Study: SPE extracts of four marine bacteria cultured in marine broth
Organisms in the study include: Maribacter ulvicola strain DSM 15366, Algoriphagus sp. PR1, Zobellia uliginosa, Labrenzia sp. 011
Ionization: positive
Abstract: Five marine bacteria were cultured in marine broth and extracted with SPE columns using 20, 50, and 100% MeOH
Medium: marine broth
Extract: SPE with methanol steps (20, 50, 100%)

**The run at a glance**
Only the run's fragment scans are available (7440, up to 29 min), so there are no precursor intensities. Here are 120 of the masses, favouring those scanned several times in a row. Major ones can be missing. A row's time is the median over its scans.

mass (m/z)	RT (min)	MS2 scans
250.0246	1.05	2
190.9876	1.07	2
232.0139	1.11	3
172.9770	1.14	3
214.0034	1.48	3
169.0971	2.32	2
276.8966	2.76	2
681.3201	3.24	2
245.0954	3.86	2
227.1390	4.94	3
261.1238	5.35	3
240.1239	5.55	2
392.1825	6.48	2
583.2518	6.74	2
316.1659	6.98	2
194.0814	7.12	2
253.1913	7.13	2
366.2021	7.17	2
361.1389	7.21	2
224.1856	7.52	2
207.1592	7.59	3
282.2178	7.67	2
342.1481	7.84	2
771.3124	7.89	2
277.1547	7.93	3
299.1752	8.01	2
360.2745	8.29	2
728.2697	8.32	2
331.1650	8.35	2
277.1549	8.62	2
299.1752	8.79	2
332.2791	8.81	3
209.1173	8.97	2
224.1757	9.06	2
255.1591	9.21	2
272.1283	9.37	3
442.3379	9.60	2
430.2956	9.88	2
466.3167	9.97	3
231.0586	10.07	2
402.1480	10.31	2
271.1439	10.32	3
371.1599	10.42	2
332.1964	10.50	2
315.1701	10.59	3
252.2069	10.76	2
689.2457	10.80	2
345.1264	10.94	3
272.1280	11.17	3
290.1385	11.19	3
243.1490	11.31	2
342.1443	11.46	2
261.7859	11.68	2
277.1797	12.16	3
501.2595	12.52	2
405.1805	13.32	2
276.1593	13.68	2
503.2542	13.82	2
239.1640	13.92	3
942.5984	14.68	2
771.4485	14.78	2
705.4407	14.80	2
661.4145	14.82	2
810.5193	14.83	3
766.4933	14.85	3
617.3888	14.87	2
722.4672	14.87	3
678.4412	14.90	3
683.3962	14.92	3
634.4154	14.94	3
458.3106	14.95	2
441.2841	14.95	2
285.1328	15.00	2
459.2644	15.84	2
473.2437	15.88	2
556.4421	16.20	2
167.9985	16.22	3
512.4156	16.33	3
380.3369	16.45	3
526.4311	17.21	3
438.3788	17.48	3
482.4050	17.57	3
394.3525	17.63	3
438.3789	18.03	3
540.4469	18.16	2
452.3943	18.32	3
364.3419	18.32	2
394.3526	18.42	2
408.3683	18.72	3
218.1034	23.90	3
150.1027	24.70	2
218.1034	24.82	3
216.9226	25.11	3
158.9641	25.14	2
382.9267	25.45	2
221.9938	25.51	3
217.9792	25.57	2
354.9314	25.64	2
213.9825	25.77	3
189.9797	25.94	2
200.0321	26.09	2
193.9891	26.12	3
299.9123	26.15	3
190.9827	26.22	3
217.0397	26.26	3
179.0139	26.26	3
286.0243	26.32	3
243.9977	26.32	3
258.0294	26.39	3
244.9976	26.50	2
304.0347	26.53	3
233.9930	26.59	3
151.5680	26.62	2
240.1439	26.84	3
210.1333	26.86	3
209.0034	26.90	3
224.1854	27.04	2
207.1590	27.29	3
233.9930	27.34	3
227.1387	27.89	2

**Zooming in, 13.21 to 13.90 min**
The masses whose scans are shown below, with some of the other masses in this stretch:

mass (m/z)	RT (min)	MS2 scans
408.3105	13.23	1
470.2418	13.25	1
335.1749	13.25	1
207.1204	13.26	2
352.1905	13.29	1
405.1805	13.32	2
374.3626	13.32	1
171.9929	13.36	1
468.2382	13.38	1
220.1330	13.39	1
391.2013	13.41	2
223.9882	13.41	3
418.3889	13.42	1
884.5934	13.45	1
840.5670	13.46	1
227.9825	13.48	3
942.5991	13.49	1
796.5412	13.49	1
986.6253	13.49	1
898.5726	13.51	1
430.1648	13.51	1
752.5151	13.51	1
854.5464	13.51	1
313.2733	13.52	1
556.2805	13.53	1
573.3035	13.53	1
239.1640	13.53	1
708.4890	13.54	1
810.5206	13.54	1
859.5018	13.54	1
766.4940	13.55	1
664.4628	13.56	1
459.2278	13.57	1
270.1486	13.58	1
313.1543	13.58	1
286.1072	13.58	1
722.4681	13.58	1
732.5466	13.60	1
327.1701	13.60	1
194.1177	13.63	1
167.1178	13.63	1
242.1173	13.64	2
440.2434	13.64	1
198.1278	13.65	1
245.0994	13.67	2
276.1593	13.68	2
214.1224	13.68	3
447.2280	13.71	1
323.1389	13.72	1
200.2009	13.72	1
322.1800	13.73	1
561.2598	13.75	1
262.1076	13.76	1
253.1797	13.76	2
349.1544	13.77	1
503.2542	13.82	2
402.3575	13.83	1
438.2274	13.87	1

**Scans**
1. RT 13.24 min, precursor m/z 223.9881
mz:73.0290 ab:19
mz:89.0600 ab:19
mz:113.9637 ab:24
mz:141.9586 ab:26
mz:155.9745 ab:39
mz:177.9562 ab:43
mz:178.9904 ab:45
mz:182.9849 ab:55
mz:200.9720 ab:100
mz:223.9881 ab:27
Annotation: Reads as inorganic or metal-containing ion.

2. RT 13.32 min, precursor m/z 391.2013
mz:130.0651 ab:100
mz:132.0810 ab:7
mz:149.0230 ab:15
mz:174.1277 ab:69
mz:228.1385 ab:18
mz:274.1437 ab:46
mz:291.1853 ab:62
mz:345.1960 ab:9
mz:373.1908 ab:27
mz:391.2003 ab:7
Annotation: C24H27N2O3+; most likely C24H26N2O3 as [M+H]+. No structure assigned.
Assigned peaks:
- 130.0651: C9H8N+
- 132.0810: C9H10N+
- 149.0230: C8H5O3+
- 174.1277: C12H16N+
- 228.1385: C15H18NO+
- 274.1437: C16H20NO3+
- 291.1853: C20H23N2+
- 345.1960: C23H25N2O+ (loss of CH2O2)
- 373.1908: C24H25N2O2+ (loss of H2O)
- 391.2003: C24H27N2O3+ (precursor)

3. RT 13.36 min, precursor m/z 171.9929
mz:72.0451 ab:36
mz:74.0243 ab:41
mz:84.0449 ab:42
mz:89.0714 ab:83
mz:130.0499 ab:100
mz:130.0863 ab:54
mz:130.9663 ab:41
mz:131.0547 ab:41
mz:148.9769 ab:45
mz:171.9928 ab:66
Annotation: By mass alone: 74.0243 C2H4NO2+.

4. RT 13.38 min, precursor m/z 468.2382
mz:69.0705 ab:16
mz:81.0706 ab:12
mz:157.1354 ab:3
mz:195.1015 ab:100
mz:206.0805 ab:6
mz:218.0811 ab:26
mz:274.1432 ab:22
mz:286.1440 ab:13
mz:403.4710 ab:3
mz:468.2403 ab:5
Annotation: Tentative composition C27H34NO6+.
Assigned peaks:
- 69.0705: C5H9+
- 81.0706: C6H9+
- 195.1015: C11H15O3+
- 206.0805: C11H12NO3+
- 218.0811: C12H12NO3+
- 274.1432: C16H20NO3+
- 286.1440: C17H20NO3+
- 468.2403: C27H34NO6+ (precursor)

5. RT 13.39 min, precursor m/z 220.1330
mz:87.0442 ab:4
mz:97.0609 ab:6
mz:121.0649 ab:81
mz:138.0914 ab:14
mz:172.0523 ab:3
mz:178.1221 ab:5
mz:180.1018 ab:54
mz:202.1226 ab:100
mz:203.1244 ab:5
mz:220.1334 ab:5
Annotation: C13H18NO2+; most likely C13H17NO2 as [M+H]+. No structure assigned.
Assigned peaks:
- 121.0649: C8H9O+ (loss of C5H9NO)
- 138.0914: C8H12NO+ (loss of C5H6O)
- 178.1221: C11H16NO+ (loss of C2H2O)
- 180.1018: C10H14NO2+ (loss of C3H4)
- 202.1226: C13H16NO+ (loss of H2O)
- 220.1334: C13H18NO2+ (precursor)

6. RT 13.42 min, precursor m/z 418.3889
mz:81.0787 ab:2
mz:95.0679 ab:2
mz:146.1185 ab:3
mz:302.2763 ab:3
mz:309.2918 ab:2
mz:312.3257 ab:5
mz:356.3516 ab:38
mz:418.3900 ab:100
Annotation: Tentatively CCCCCCCCCCCCCCCCN(CCOCCO)CCOCCO or a related isomer (C24H51NO4, [M+H]+).
Assigned peaks:
- 146.1185: C7H16NO2+
- 312.3257: C20H42NO+
- 356.3516: C22H46NO2+ (loss of C2H6O2)
- 418.3900: C24H52NO4+ (precursor)

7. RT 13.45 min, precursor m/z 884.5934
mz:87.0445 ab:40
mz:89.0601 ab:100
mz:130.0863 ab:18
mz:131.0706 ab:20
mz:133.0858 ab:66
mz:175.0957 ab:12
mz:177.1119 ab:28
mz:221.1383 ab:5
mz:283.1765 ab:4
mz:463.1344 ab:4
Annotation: Tentative composition C44H86NO16+.
Candidates for C44H82O16 [M+NH4]+, with the chance of each:
- CC(C)(C)CC(C)(C)c1ccc(OCCOCCOCCOCCOCCOCCOCCOCCOCCOCCOCCOCCOCCOCCOCCO)cc1 (0.43)
- none of these (0.57)
Assigned peaks:
- 87.0445: C4H7O2+
- 89.0601: C4H9O2+
- 131.0706: C6H11O3+
- 133.0858: C6H13O3+
- 175.0957: C8H15O4+
- 177.1119: C8H17O4+
- 221.1383: C10H21O5+
- 283.1765: C12H27O7+

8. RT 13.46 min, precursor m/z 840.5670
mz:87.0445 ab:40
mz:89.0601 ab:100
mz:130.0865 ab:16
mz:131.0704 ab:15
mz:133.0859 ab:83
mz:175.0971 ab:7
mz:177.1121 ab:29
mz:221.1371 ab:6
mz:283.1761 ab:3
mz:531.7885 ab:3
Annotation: Tentatively Triton X-100.14, CC(C)(C)CC(C)(C)c1ccc(OCCOCCOCCOCCOCCOCCOCCOCCOCCOCCOCCOCCOCCOCCO)cc1 (C42H78O15, [M+NH4]+).
Candidates for C42H78O15 [M+NH4]+, with the chance of each:
- Triton X-100.14, CC(C)(C)CC(C)(C)c1ccc(OCCOCCOCCOCCOCCOCCOCCOCCOCCOCCOCCOCCOCCOCCO)cc1 (0.58)
- CCCCCCCCc1ccc(OCCOCCOCCOCCOCCOCCOCCOCCOCCOCCOCCOCCOCCOCCO)cc1 (0.12)
- none of these (0.30)
Assigned peaks:
- 87.0445: C4H7O2+
- 89.0601: C4H9O2+
- 131.0704: C6H11O3+
- 133.0859: C6H13O3+
- 175.0971: C8H15O4+
- 177.1121: C8H17O4+
- 221.1371: C10H21O5+

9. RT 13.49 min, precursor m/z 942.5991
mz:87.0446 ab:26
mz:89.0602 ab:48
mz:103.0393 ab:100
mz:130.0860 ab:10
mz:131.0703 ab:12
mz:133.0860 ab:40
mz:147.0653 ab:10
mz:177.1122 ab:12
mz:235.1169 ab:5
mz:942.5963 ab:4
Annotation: By mass alone: 133.0860 C6H13O3+, 103.0393 C4H7O3+, 89.0602 C4H9O2+, 87.0446 C4H7O2+.

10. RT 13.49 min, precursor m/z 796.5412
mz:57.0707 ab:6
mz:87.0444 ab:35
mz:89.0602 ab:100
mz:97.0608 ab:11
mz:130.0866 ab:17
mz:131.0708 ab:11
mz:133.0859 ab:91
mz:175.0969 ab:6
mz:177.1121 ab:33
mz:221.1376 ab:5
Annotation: C40H78NO14+; most likely C40H74O14 as [M+NH4]+. No structure assigned.
Candidates for C40H74O14 [M+NH4]+, with the chance of each:
- Triton X-100.13, CC(C)(C)CC(C)(C)c1ccc(OCCOCCOCCOCCOCCOCCOCCOCCOCCOCCOCCOCCOCCO)cc1 (0.49)
- CCCCCCCCc1ccc(OCCOCCOCCOCCOCCOCCOCCOCCOCCOCCOCCOCCOCCO)cc1 (0.22)
- none of these (0.29)
Assigned peaks:
- 57.0707: C4H9+
- 87.0444: C4H7O2+
- 89.0602: C4H9O2+
- 131.0708: C6H11O3+
- 133.0859: C6H13O3+
- 175.0969: C8H15O4+
- 177.1121: C8H17O4+
- 221.1376: C10H21O5+

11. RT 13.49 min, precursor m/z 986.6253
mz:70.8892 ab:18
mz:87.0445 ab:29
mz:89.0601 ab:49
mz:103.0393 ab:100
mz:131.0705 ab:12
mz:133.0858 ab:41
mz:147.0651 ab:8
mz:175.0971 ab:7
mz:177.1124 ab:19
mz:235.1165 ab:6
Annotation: By mass alone: 131.0705 C6H11O3+, 103.0393 C4H7O3+, 89.0601 C4H9O2+, 87.0445 C4H7O2+.

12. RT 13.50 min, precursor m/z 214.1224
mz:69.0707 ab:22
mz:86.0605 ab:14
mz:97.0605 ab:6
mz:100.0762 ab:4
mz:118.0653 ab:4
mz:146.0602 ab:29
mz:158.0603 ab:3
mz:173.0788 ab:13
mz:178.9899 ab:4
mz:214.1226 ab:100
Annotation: C14H16NO+; most likely C14H15NO as [M+H]+. No structure assigned.
Candidates for C14H15NO [M+H]+, with the chance of each:
- 6-(3-methylbut-2-enyl)-1H-indole-3-carbaldehyde, CC(C)=CCc1ccc2c(C=O)c[nH]c2c1 (0.07)
- 1-(3-methylbut-2-enyl)indole-3-carbaldehyde, CC(C)=CCn1cc(C=O)c2ccccc21 (0.05)
- 2-(2-methyl-3-en-2-yl)-1H-indole-3-carbaldehyde, C=CC(C)(C)c1[nH]c2ccccc2c1C=O (0.04)
- none of these (0.84)
Assigned peaks:
- 69.0707: C5H9+
- 86.0605: C4H8NO+
- 100.0762: C5H10NO+
- 118.0653: C8H8N+ (loss of C6H8O)
- 146.0602: C9H8NO+ (loss of C5H8)
- 158.0603: C10H8NO+ (loss of C4H8)
- 214.1226: C14H16NO+ (precursor)

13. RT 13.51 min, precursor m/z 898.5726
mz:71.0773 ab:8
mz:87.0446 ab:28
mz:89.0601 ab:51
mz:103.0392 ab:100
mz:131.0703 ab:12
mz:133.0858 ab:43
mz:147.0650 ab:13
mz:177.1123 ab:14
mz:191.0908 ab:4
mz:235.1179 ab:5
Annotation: By mass alone: 103.0392 C4H7O3+, 89.0601 C4H9O2+, 87.0446 C4H7O2+.

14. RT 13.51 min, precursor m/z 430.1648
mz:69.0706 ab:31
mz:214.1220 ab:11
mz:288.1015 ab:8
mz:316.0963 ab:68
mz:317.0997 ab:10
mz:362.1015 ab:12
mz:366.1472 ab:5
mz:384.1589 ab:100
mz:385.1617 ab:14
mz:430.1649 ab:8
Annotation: Tentative composition C26H24NO5+.
Assigned peaks:
- 69.0706: C5H9+
- 214.1220: C14H16NO+
- 288.1015: C19H14NO2+
- 316.0963: C20H14NO3+
- 362.1015: C21H16NO5+ (loss of C5H8)
- 366.1472: C25H20NO2+ (loss of CH2O2 + H2O)
- 384.1589: C25H22NO3+ (loss of CH2O2)
- 430.1649: C26H24NO5+ (precursor)

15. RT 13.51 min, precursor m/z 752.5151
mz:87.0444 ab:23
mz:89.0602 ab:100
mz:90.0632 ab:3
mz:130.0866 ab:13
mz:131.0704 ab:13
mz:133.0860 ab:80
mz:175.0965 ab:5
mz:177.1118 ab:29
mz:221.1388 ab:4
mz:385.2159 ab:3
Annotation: Tentatively CC(C)(C)CC(C)(C)c1ccc(OCCOCCOCCOCCOCCOCCOCCOCCOCCOCCOCCOCCO)cc1 (C38H70O13, [M+NH4]+).
Candidates for C38H70O13 [M+NH4]+, with the chance of each:
- CC(C)(C)CC(C)(C)c1ccc(OCCOCCOCCOCCOCCOCCOCCOCCOCCOCCOCCOCCO)cc1 (0.53)
- CC(C)(C)c1ccc(OCCOCCOCCOCCOCCOCCOCCOCCOCCOCCOCCOCCO)c(C(C)(C)C)c1 (0.04)
- CC(C)(C)CC(C)(C)C(O)(COCCOCCOCCOCCOCCOCCOCCOCCOCCOCCOCCO)c1ccccc1 (0.03)
- none of these (0.40)
Assigned peaks:
- 87.0444: C4H7O2+
- 89.0602: C4H9O2+
- 131.0704: C6H11O3+
- 133.0860: C6H13O3+
- 175.0965: C8H15O4+
- 177.1118: C8H17O4+
- 221.1388: C10H21O5+

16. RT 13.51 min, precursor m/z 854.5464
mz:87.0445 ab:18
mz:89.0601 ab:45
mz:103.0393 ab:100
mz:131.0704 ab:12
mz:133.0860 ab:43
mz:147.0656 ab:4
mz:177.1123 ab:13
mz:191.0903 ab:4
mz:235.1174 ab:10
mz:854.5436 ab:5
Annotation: By mass alone: 133.0860 C6H13O3+, 131.0704 C6H11O3+, 103.0393 C4H7O3+, 89.0601 C4H9O2+, 87.0445 C4H7O2+.

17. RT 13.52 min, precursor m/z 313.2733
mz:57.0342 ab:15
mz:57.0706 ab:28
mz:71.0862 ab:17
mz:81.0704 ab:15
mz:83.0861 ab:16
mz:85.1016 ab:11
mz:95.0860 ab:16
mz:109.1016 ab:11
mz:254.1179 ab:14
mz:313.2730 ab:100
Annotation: Likely the lipid MG 16:0 (C19H38O4, [M+H-H2O]+).
Assigned peaks:
- 57.0342: C3H5O+
- 57.0706: C4H9+
- 71.0862: C5H11+
- 81.0704: C6H9+
- 83.0861: C6H11+
- 85.1016: C6H13+
- 95.0860: C7H11+
- 109.1016: C8H13+
- 313.2730: C19H37O3+ (precursor)

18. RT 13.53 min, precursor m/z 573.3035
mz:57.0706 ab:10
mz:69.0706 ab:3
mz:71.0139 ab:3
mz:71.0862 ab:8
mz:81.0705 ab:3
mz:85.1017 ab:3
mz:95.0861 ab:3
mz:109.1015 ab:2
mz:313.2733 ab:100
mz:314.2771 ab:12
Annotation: Likely the lipid LPI 16:0 (C25H49O12P, [M+H]+).
Assigned peaks:
- 57.0706: C4H9+
- 71.0862: C5H11+
- 313.2733: C19H37O3+

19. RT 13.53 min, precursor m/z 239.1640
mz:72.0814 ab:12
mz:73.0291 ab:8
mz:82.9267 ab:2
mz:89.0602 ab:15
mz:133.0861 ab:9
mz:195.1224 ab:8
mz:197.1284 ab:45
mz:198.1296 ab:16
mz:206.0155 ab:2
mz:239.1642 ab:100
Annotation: Tentative composition C14H23O3+. The call may need more than this one scan.

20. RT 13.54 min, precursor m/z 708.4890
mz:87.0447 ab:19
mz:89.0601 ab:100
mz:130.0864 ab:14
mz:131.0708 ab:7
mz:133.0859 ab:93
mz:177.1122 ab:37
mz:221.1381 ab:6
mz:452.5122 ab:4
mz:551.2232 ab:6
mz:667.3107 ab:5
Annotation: Tentatively Octoxynol-11, CC(C)(C)CC(C)(C)c1ccc(OCCOCCOCCOCCOCCOCCOCCOCCOCCOCCOCCO)cc1 (C36H66O12, [M+NH4]+).
Candidates for C36H66O12 [M+NH4]+, with the chance of each:
- Octoxynol-11, CC(C)(C)CC(C)(C)c1ccc(OCCOCCOCCOCCOCCOCCOCCOCCOCCOCCOCCO)cc1 (0.62)
- none of these (0.38)
Assigned peaks:
- 87.0447: C4H7O2+
- 89.0601: C4H9O2+
- 131.0708: C6H11O3+
- 133.0859: C6H13O3+
- 177.1122: C8H17O4+
- 221.1381: C10H21O5+

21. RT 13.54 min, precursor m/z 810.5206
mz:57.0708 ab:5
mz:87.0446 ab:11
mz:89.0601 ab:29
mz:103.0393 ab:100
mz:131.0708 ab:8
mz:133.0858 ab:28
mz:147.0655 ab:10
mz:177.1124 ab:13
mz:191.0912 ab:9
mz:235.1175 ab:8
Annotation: C40H76NO15+; most likely C40H72O15 as [M+NH4]+. No structure assigned. Likely class: Benzene and substituted derivatives.
Candidates for C40H72O15 [M+NH4]+, with the chance of each:
- CCCCCCCCc1ccc(OCCOCCOCCOCCOCCOCCOCCOCCOCCOCCOCCOCCOCC(=O)O)cc1 (0.18)
- CC(C)(C)CC(C)(C)c1ccc(OCCOCCOCCOCCOCCOCCOCCOCCOCCOCCOCCOCCOCC(=O)O)cc1 (in silico) (0.16)
- none of these (0.66)
Assigned peaks:
- 57.0708: C4H9+
- 87.0446: C4H7O2+
- 89.0601: C4H9O2+
- 103.0393: C4H7O3+
- 131.0708: C6H11O3+
- 133.0858: C6H13O3+
- 147.0655: C6H11O4+
- 177.1124: C8H17O4+
- 191.0912: C8H15O5+
- 235.1175: C10H19O6+

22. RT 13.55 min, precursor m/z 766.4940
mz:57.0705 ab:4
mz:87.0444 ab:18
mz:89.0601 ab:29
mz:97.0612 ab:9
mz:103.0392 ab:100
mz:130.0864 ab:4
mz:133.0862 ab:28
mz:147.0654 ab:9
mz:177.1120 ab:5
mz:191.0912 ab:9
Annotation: C38H72NO14+; most likely C38H68O14 as [M+NH4]+. No structure assigned.
Candidates for C38H68O14 [M+NH4]+, with the chance of each:
- CCCCCCCCc1ccc(OCCOCCOCCOCCOCCOCCOCCOCCOCCOCCOCCOCC(=O)O)cc1 (0.16)
- CC(C)(C)CC(C)(C)c1ccc(OCCOCCOCCOCCOCCOCCOCCOCCOCCOCCOCCOCC(=O)O)cc1 (in silico) (0.16)
- none of these (0.68)
Assigned peaks:
- 57.0705: C4H9+
- 87.0444: C4H7O2+
- 89.0601: C4H9O2+
- 103.0392: C4H7O3+
- 133.0862: C6H13O3+
- 147.0654: C6H11O4+
- 177.1120: C8H17O4+
- 191.0912: C8H15O5+

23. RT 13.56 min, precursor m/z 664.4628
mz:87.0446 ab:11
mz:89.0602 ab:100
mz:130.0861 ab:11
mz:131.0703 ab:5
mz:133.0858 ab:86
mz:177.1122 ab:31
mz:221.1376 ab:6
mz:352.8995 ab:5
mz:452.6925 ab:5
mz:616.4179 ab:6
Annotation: Tentatively Oxtoxynol-10, CC(C)(C)CC(C)(C)c1ccc(OCCOCCOCCOCCOCCOCCOCCOCCOCCOCCO)cc1 (C34H62O11, [M+NH4]+).
Candidates for C34H62O11 [M+NH4]+, with the chance of each:
- Oxtoxynol-10, CC(C)(C)CC(C)(C)c1ccc(OCCOCCOCCOCCOCCOCCOCCOCCOCCOCCO)cc1 (0.62)
- CCOC(COCCOCCOCCOCCOCCOCCOCCOCCO)Oc1ccc(C(C)(C)CC(C)(C)C)cc1 (0.05)
- CC(C)(C)CC(C)(C)c1ccccc1OCCOCCOCCOCCOCCOCCOCCOCCOCCOCCO (0.03)
- none of these (0.30)
Assigned peaks:
- 87.0446: C4H7O2+
- 89.0602: C4H9O2+
- 131.0703: C6H11O3+
- 133.0858: C6H13O3+
- 177.1122: C8H17O4+
- 221.1376: C10H21O5+

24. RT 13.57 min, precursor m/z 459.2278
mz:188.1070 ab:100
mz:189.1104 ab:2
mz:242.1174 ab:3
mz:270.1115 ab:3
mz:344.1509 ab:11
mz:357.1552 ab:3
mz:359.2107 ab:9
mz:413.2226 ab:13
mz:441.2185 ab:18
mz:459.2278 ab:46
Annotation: Tentative composition C28H31N2O4+.
Assigned peaks:
- 188.1070: C12H14NO+
- 344.1509: C22H20N2O2+•
- 359.2107: C24H27N2O+
- 413.2226: C27H29N2O2+ (loss of CH2O2)
- 441.2185: C28H29N2O3+ (loss of H2O)
- 459.2278: C28H31N2O4+ (precursor)

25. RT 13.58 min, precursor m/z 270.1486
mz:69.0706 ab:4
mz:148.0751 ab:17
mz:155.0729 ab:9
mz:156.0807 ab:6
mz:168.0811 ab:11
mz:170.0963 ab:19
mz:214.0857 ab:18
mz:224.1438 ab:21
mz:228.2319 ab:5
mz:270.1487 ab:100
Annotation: The ion is C17H20NO2+.
Assigned peaks:
- 69.0706: C5H9+
- 148.0751: C9H10NO+
- 155.0729: C11H9N+•
- 156.0807: C11H10N+
- 168.0811: C12H10N+
- 170.0963: C12H12N+
- 214.0857: C13H12NO2+ (loss of C4H8)
- 224.1438: C16H18N+ (loss of CH2O2)
- 270.1487: C17H20NO2+ (precursor)

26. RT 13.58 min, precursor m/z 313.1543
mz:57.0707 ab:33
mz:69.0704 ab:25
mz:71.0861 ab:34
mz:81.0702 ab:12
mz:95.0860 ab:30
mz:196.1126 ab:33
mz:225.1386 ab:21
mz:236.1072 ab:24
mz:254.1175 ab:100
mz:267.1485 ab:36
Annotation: C18H21N2O3+; most likely C18H20N2O3 as [M+H]+. No structure assigned.
Assigned peaks:
- 57.0707: C4H9+
- 69.0704: C5H9+
- 71.0861: C5H11+
- 81.0702: C6H9+
- 95.0860: C7H11+
- 196.1126: C14H14N+
- 225.1386: C15H17N2+ (loss of C3H4O3)
- 236.1072: C16H14NO+ (loss of C2H7NO2)
- 254.1175: C16H16NO2+ (loss of C2H5NO)
- 267.1485: C17H19N2O+ (loss of CH2O2)

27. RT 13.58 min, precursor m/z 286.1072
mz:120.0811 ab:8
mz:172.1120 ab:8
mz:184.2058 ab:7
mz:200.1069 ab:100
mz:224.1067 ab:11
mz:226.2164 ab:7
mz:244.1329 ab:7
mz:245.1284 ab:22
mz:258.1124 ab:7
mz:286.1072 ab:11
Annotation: C16H16NO4+; most likely C16H15NO4 as [M+H]+. No structure assigned.
Assigned peaks:
- 120.0811: C8H10N+
- 172.1120: C12H14N+
- 200.1069: C13H14NO+ (loss of C3H2O3)
- 224.1067: C15H14NO+ (loss of CH2O3)
- 258.1124: C15H16NO3+ (loss of CO)
- 286.1072: C16H16NO4+ (precursor)

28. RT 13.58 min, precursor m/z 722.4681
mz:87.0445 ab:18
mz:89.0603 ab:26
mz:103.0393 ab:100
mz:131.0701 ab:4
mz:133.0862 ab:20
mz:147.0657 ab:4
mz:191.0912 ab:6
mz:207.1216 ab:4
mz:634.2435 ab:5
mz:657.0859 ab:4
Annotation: Tentatively CC(C)(C)CC(C)(C)c1ccc(OCCOCCOCCOCCOCCOCCOCCOCCOCCOCCOCC(=O)O)cc1 or a related isomer (C36H64O13, [M+NH4]+).
Candidates for C36H64O13 [M+NH4]+, with the chance of each:
- CC(C)(C)CC(C)(C)c1ccc(OCCOCCOCCOCCOCCOCCOCCOCCOCCOCCOCC(=O)O)cc1 (0.29)
- CCCCCCCCc1ccc(OCCOCCOCCOCCOCCOCCOCCOCCOCCOCCOCC(=O)O)cc1 (0.27)
- none of these (0.44)
Assigned peaks:
- 87.0445: C4H7O2+
- 89.0603: C4H9O2+
- 103.0393: C4H7O3+
- 131.0701: C6H11O3+
- 133.0862: C6H13O3+
- 147.0657: C6H11O4+
- 191.0912: C8H15O5+

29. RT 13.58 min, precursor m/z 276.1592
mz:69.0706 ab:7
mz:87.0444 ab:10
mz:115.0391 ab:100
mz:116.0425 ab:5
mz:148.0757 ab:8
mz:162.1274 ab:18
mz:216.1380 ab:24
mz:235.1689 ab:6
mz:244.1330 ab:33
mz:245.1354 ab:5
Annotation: C16H22NO3+; most likely C16H21NO3 as [M+H]+. No structure assigned.
Assigned peaks:
- 69.0706: C5H9+
- 87.0444: C4H7O2+
- 115.0391: C5H7O3+
- 148.0757: C9H10NO+
- 162.1274: C11H16N+
- 216.1380: C14H18NO+ (loss of C2H4O2)
- 244.1330: C15H18NO2+ (loss of CH4O)

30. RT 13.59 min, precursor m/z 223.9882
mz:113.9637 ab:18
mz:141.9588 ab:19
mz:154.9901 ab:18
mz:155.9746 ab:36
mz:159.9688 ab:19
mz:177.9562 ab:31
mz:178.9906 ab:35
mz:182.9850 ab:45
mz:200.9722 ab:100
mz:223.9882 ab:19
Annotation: Reads as inorganic or metal-containing ion.

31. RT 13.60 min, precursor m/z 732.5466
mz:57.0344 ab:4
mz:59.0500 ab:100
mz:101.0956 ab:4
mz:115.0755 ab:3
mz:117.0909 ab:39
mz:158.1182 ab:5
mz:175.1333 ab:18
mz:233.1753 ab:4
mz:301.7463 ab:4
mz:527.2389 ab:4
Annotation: [M+NH4]+ of C36H74O13: PPG (12), CC(O)COC(C)COC(C)COC(C)COC(C)COC(C)COC(C)COC(C)COC(C)COC(C)COC(C)COC(C)CO.
Candidates for C36H74O13 [M+NH4]+, with the chance of each:
- PPG (12), CC(O)COC(C)COC(C)COC(C)COC(C)COC(C)COC(C)COC(C)COC(C)COC(C)COC(C)COC(C)CO (0.94)
- none of these (0.06)
Assigned peaks:
- 59.0500: C3H7O+
- 117.0909: C6H13O2+
- 158.1182: C8H16NO2+
- 175.1333: C9H19O3+
- 233.1753: C12H25O4+

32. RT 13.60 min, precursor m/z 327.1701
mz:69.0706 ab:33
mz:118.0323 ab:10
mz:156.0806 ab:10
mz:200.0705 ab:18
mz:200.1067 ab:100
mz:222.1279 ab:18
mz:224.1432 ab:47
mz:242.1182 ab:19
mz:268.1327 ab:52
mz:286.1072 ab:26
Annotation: C19H23N2O3+; most likely C19H22N2O3 as [M+H]+. No structure assigned.
Assigned peaks:
- 69.0706: C5H9+
- 156.0806: C11H10N+
- 200.0705: C12H10NO2+
- 200.1067: C13H14NO+
- 222.1279: C16H16N+
- 224.1432: C16H18N+
- 242.1182: C15H16NO2+ (loss of C4H7NO)
- 268.1327: C17H18NO2+ (loss of C2H5NO)

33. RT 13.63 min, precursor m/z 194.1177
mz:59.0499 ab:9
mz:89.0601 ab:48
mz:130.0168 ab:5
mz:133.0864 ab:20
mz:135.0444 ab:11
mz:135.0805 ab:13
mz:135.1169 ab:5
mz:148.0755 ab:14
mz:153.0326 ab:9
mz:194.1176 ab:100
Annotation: C11H16NO2+; most likely C11H15NO2 as [M+H]+. No structure assigned.
Assigned peaks:
- 59.0499: C3H7O+
- 135.0444: C8H7O2+ (loss of C3H9N)
- 135.0805: C9H11O+ (loss of C2H5NO)
- 135.1169: C10H15+ (loss of CHNO2)
- 148.0755: C9H10NO+ (loss of C2H6O)
- 194.1176: C11H16NO2+ (precursor)

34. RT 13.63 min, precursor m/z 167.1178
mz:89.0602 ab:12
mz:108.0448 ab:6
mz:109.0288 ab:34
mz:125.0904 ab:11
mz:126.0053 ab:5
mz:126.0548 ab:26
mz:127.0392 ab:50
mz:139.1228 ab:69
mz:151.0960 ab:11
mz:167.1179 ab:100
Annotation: Tentative composition C9H15N2O+. The call may need more than this one scan.

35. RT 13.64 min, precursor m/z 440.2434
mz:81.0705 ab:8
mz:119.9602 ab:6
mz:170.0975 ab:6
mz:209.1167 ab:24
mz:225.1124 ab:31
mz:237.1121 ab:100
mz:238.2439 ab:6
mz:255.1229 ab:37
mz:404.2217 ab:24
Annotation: Tentative composition C26H34NO5+.
Assigned peaks:
- 81.0705: C6H9+
- 209.1167: C12H17O3+
- 225.1124: C12H17O4+
- 237.1121: C13H17O4+
- 255.1229: C13H19O5+
- 404.2217: C26H30NO3+ (loss of 2 H2O)

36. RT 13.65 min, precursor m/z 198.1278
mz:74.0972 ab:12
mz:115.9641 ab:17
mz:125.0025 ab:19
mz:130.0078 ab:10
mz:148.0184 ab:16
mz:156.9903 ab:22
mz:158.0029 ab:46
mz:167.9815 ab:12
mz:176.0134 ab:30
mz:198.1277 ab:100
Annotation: By mass alone: 74.0972 C4H12N+.

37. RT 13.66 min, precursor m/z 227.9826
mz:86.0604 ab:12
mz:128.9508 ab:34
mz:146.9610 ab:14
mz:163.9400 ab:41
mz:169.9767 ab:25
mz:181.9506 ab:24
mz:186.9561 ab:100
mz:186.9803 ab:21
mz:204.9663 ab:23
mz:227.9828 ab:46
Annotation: Reads as inorganic or metal-containing ion.

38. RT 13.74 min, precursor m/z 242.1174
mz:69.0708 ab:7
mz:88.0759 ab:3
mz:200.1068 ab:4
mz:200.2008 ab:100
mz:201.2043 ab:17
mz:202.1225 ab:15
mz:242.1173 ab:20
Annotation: Tentative composition C15H16NO2+. A better scan would help confirm this. Much of the strong signal is not assigned to this ion.

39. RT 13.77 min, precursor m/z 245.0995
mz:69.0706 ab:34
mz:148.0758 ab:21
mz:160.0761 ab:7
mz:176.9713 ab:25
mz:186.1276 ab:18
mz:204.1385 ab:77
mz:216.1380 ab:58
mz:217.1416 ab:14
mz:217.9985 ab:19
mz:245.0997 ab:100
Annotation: By mass alone: 69.0706 C5H9+.

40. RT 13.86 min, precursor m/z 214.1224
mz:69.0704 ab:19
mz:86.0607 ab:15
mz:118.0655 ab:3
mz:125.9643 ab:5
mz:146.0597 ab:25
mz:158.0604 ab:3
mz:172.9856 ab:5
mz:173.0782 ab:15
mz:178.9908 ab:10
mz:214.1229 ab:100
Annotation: C14H16NO+; most likely C14H15NO as [M+H]+. No structure assigned.
Candidates for C14H15NO [M+H]+, with the chance of each:
- 6-(3-methylbut-2-enyl)-1H-indole-3-carbaldehyde, CC(C)=CCc1ccc2c(C=O)c[nH]c2c1 (0.07)
- 1-(3-methylbut-2-enyl)indole-3-carbaldehyde, CC(C)=CCn1cc(C=O)c2ccccc21 (0.05)
- 2-(2-methyl-3-en-2-yl)-1H-indole-3-carbaldehyde, C=CC(C)(C)c1[nH]c2ccccc2c1C=O (0.04)
- none of these (0.84)
Assigned peaks:
- 69.0704: C5H9+
- 86.0607: C4H8NO+
- 118.0655: C8H8N+ (loss of C6H8O)
- 146.0597: C9H8NO+ (loss of C5H8)
- 158.0604: C10H8NO+ (loss of C4H8)
- 214.1229: C14H16NO+ (precursor)

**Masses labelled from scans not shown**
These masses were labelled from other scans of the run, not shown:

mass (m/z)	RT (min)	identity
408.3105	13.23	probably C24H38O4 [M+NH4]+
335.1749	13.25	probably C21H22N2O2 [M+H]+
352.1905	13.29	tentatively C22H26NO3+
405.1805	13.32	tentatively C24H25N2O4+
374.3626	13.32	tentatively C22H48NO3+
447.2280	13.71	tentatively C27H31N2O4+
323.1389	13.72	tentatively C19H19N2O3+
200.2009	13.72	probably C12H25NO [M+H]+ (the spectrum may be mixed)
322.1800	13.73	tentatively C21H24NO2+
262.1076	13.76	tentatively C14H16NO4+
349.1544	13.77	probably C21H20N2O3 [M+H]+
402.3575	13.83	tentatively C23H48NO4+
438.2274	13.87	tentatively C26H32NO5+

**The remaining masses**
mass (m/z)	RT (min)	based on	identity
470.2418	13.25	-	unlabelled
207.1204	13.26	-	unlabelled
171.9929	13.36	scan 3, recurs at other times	unlabelled (perhaps background, or a peak's tail)
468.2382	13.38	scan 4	tentatively C27H34NO6+
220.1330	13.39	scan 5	probably C13H17NO2 [M+H]+
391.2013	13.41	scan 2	probably C24H26N2O3 [M+H]+
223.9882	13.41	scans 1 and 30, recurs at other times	probably an inorganic or metal-containing ion (perhaps background, or a peak's tail)
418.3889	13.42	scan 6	tentatively CCCCCCCCCCCCCCCCN(CCOCCO)CCOCCO or an isomer, C24H51NO4 [M+H]+, usually a lab contaminant
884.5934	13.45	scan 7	tentatively C44H86NO16+
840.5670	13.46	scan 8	tentatively Triton X-100.14, C42H78O15 [M+NH4]+, usually a lab contaminant
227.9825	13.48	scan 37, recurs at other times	probably an inorganic or metal-containing ion (perhaps background, or a peak's tail)
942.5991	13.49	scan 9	unlabelled
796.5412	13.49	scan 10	probably C40H74O14 [M+NH4]+
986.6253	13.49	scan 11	unlabelled
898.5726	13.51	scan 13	unlabelled
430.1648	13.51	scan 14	tentatively C26H24NO5+
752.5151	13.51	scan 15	tentatively CC(C)(C)CC(C)(C)c1ccc(OCCOCCOCCOCCOCCOCCOCCOCCOCCOCCOCCOCCO)cc1, C38H70O13 [M+NH4]+, usually a lab contaminant
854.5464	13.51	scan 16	unlabelled
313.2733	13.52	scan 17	likely MG 16:0, C19H38O4 [M+H-H2O]+
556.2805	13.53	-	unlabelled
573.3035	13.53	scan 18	likely LPI 16:0, C25H49O12P [M+H]+
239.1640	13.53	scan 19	tentatively C14H23O3+
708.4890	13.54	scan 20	tentatively Octoxynol-11, C36H66O12 [M+NH4]+, usually a lab contaminant
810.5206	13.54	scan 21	probably C40H72O15 [M+NH4]+
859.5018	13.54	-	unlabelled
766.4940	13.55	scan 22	probably C38H68O14 [M+NH4]+
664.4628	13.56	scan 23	tentatively Oxtoxynol-10, C34H62O11 [M+NH4]+, usually a lab contaminant
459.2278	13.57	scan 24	tentatively C28H31N2O4+
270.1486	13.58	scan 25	C17H20NO2+
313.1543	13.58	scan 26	probably C18H20N2O3 [M+H]+
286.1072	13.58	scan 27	probably C16H15NO4 [M+H]+
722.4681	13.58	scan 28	tentatively CC(C)(C)CC(C)(C)c1ccc(OCCOCCOCCOCCOCCOCCOCCOCCOCCOCCOCC(=O)O)cc1 or an isomer, C36H64O13 [M+NH4]+, usually a lab contaminant
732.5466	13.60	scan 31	PPG (12), C36H74O13 [M+NH4]+, usually a lab contaminant
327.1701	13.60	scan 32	probably C19H22N2O3 [M+H]+
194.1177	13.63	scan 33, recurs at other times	probably C11H15NO2 [M+H]+ (perhaps background, or a peak's tail)
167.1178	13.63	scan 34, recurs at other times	tentatively C9H15N2O+ (perhaps background, or a peak's tail)
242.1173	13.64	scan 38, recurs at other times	tentatively C15H16NO2+ (the spectrum may be mixed) (perhaps background, or a peak's tail)
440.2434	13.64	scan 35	tentatively C26H34NO5+
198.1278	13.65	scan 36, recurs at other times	unlabelled (perhaps background, or a peak's tail)
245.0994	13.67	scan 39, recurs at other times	unlabelled (perhaps background, or a peak's tail)
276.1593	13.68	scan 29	probably C16H21NO3 [M+H]+
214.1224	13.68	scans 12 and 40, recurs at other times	probably C14H15NO [M+H]+ (perhaps background, or a peak's tail)
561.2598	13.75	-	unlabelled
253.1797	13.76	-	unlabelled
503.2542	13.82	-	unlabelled